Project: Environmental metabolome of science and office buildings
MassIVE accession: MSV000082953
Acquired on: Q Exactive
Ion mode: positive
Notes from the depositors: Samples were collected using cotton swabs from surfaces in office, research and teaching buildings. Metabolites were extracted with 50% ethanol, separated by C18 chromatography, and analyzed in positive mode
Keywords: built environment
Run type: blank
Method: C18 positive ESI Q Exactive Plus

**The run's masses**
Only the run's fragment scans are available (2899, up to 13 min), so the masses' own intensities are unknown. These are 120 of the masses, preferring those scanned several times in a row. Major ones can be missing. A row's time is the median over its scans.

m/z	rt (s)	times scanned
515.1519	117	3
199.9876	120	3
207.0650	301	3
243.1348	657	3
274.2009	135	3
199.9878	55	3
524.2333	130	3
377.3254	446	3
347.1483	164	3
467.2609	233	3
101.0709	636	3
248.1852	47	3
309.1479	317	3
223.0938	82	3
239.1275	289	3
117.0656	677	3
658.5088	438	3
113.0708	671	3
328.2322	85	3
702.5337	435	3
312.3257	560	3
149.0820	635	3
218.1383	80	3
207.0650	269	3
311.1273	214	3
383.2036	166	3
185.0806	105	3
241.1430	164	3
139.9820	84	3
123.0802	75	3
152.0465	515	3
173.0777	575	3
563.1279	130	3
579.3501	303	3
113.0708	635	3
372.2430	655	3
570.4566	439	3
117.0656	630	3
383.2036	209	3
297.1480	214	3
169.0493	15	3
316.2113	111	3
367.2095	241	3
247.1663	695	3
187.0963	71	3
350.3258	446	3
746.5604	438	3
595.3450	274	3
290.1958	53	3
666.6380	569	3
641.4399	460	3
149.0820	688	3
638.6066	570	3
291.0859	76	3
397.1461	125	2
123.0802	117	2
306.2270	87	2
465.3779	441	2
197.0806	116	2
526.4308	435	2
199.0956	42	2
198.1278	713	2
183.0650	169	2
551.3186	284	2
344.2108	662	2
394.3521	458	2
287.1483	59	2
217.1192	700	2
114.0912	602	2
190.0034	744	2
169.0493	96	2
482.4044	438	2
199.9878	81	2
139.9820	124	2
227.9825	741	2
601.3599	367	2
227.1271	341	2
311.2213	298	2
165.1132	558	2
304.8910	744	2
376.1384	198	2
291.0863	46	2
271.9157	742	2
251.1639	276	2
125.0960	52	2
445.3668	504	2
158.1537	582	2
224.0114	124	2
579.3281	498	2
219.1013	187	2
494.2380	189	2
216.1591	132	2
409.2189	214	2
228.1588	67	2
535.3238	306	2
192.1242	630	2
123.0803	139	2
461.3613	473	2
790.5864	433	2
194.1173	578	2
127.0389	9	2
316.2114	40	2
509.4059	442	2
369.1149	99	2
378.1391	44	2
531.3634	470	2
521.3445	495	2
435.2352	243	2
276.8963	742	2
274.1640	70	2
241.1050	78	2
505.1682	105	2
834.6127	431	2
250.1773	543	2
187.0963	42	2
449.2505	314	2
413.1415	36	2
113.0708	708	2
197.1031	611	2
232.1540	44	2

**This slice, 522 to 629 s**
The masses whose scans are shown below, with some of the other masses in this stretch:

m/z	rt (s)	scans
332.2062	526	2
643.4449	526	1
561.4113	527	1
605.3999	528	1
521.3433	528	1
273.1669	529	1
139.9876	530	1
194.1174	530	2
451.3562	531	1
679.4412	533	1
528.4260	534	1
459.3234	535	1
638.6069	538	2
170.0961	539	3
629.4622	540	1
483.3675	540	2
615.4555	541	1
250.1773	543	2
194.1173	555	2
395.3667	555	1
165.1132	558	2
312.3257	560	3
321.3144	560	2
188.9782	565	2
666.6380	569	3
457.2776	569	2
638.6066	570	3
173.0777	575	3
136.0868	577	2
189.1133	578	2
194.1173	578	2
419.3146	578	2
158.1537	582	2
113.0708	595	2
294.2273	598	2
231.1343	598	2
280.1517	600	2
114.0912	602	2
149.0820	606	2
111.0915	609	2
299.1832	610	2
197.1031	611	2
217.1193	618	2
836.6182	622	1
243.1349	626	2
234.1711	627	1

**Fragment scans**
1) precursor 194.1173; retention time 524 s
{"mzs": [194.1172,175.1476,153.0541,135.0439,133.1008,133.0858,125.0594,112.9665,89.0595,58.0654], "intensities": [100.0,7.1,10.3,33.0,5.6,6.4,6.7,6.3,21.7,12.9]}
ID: Likely formula C11H15NO2 ([M+H]+, ion C11H16NO2+). (p = 0.85).
Fragment ions: 58.0654 C3H8N+; 125.0594 C7H9O2+ (loss of C4H7N); 133.1008 C10H13+ (loss of CH3NO2); 135.0439 C8H7O2+ (loss of C3H9N); 194.1172 C11H16NO2+ (precursor)
Structure candidates, most likely first: 3,4-Methylenedioxy-N-methylamphetamine (MDMA), CNC(C)Cc1ccc2c(c1)OCO2 as [M+H]+ (0.16); 1,3-Benzodioxolylbutanamine, CCC(N)Cc1ccc2c(c1)OCO2 as [M+H]+ (0.06); (4-carboxyphenyl)methyl-trimethylazanium, C[N+](C)(C)Cc1ccc(C(=O)O)cc1 as [M]+ (0.05); none of these (0.73)

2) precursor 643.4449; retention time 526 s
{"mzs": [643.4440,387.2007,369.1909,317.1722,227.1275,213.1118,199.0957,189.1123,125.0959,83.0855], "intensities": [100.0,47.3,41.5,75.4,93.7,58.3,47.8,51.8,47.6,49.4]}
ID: Small ions: 125.0959 C8H13O+, 83.0855 C6H11+. Ranked ion formulas (unconfirmed): C34H64N2O7P+, score 0.17.

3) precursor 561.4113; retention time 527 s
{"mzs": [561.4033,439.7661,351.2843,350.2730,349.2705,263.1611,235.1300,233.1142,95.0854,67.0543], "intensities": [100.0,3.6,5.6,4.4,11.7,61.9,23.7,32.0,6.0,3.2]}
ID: Small ions: 95.0854 C7H11+, 67.0543 C5H7+.

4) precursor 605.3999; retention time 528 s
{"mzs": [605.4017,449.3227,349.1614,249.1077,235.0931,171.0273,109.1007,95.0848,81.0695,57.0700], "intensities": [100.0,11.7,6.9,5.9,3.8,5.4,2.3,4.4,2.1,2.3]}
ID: Tentative composition C33H58NaO8+. (p = 0.59).
Fragment ions: 57.0700 C4H9+; 81.0695 C6H9+; 95.0848 C7H11+; 109.1007 C8H13+; 235.0931 C11H16NaO4+; 349.1614 C17H26NaO6+; 449.3227 C25H46NaO5+; 605.4017 C33H58NaO8+ (precursor)

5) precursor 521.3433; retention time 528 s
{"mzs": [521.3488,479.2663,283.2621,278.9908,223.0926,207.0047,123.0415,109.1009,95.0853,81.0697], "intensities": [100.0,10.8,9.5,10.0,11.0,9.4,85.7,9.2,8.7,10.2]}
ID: Small ions: 109.1009 C8H13+, 95.0853 C7H11+, 81.0697 C6H9+.

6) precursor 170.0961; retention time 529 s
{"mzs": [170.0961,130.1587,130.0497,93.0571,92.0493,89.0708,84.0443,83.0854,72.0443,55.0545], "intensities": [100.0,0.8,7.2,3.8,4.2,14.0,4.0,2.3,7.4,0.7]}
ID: Composition C12H12N+; not identified further.

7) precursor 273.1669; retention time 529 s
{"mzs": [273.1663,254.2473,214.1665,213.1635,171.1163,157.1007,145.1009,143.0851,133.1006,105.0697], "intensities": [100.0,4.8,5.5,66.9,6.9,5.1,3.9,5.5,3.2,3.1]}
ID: Small ions: 171.1163 C13H15+, 157.1007 C12H13+, 145.1009 C11H13+, 143.0851 C11H11+. Ranked ion formulas (unconfirmed): C18H25S+, score 0.47.

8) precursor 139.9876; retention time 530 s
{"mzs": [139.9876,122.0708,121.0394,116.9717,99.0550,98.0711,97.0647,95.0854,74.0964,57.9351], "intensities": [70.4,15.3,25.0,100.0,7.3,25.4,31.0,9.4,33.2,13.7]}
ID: Reads as inorganic or metal-containing ion. This scan alone may not settle the call. (p = 0.78)

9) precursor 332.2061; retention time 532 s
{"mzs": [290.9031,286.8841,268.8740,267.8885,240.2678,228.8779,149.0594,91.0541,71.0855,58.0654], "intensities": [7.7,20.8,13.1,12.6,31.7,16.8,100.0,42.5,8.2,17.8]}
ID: Tentative composition C16H30NO6+. This spectrum alone may not be enough to confirm it. (p = 0.70).
Fragment ions: 58.0654 C3H8N+; 71.0855 C5H11+; 91.0541 C7H7+; 149.0594 C9H9O2+

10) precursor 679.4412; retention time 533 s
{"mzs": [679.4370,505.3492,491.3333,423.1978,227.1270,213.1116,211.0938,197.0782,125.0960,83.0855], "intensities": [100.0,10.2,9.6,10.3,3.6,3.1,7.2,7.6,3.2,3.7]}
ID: Tentative composition C36H64NaO10+.
Fragment ions: 83.0855 C6H11+; 125.0960 C8H13O+; 197.0782 C8H14NaO4+; 211.0938 C9H16NaO4+; 213.1116 C11H17O4+; 227.1270 C12H19O4+; 423.1978 C20H32NaO8+; 491.3333 C27H48NaO6+; 505.3492 C28H50NaO6+; 679.4370 C36H64NaO10+ (precursor)

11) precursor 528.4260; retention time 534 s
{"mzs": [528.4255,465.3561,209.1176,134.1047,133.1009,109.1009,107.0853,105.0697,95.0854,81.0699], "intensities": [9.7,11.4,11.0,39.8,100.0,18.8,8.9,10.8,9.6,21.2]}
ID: Likely formula C30H54O6 ([M+NH4]+, ion C30H58NO6+). (p = 0.75).
Fragment ions: 81.0699 C6H9+; 95.0854 C7H11+; 105.0697 C8H9+; 107.0853 C8H11+; 109.1009 C8H13+; 133.1009 C10H13+; 209.1176 C12H17O3+; 465.3561 C28H49O5+; 528.4255 C30H58NO6+ (precursor)

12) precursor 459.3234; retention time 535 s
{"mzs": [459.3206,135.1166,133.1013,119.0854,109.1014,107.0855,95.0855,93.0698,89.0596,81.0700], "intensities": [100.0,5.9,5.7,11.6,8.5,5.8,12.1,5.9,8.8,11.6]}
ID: Small ions: 135.1166 C10H15+, 133.1013 C10H13+, 119.0854 C9H11+, 109.1014 C8H13+, 107.0855 C8H11+, 95.0855 C7H11+, 93.0698 C7H9+, 89.0596 C4H9O2+, 81.0700 C6H9+.

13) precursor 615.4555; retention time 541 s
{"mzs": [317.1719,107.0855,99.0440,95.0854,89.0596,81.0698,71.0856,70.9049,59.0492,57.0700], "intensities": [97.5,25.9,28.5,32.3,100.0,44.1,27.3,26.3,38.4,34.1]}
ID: Small ions: 107.0855 C8H11+, 99.0440 C5H7O2+, 95.0854 C7H11+, 89.0596 C4H9O2+, 81.0698 C6H9+, 71.0856 C5H11+, 59.0492 C3H7O+, 57.0700 C4H9+.

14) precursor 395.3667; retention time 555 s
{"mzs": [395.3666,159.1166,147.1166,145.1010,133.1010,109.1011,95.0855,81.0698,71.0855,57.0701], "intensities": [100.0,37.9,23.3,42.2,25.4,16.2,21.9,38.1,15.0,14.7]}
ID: Composition C29H47+; not identified further. (p = 0.99). Class: Steroids and steroid derivatives.
Fragment ions: 57.0701 C4H9+; 71.0855 C5H11+; 81.0698 C6H9+; 95.0855 C7H11+; 109.1011 C8H13+; 133.1010 C10H13+; 145.1010 C11H13+; 147.1166 C11H15+; 159.1166 C12H15+; 395.3666 C29H47+ (precursor)

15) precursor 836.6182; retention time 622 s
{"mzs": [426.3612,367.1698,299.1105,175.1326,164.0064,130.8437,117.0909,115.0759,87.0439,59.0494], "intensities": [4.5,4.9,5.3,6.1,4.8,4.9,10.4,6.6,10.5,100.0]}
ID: Small ions: 117.0909 C6H13O2+, 87.0439 C4H7O2+, 59.0494 C3H7O+.

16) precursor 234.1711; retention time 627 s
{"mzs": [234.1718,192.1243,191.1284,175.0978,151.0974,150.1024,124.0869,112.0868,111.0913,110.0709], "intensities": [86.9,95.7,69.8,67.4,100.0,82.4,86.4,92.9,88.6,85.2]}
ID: The ion is best explained as C12H20N5+.
Fragment ions: 110.0709 C5H8N3+; 111.0913 C6H11N2+; 112.0868 C5H10N3+; 124.0869 C6H10N3+; 150.1024 C8H12N3+ (loss of C4H8N2); 151.0974 C7H11N4+ (loss of C5H9N); 175.0978 C9H11N4+ (loss of C3H9N); 191.1284 C10H15N4+ (loss of C2H5N); 192.1243 C9H14N5+ (loss of C3H6); 234.1718 C12H20N5+ (precursor)

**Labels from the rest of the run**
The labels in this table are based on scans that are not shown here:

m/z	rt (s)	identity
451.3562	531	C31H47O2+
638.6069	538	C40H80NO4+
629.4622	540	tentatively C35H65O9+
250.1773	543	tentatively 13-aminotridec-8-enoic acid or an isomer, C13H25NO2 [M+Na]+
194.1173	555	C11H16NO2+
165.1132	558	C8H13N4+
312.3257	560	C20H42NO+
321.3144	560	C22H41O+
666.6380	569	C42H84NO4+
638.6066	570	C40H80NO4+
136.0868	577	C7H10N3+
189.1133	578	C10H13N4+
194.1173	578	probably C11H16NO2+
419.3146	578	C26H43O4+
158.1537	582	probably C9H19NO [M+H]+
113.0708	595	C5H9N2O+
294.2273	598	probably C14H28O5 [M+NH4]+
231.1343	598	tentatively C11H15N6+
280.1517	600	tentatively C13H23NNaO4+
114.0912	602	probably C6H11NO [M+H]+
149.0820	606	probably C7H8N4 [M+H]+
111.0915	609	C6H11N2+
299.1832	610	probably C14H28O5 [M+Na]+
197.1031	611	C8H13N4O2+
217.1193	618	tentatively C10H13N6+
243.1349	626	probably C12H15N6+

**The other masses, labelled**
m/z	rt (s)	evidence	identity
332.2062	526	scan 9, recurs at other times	tentatively C16H30NO6+ (perhaps background, or a peak's tail)
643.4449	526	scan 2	unknown
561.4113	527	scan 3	unknown
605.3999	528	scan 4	tentatively C33H58NaO8+
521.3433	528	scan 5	unknown
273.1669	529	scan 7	unknown
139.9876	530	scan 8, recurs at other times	probably an inorganic or metal-containing ion (perhaps background, or a peak's tail)
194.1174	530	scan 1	probably C11H15NO2 [M+H]+
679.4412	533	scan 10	tentatively C36H64NaO10+
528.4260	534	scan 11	probably C30H54O6 [M+NH4]+
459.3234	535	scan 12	unknown
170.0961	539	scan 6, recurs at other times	probably C12H12N+ (perhaps background, or a peak's tail)
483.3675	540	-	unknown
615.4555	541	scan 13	unknown
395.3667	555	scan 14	C29H47+
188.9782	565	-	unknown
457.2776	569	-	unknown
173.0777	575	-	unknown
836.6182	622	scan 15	unknown
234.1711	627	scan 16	C12H20N5+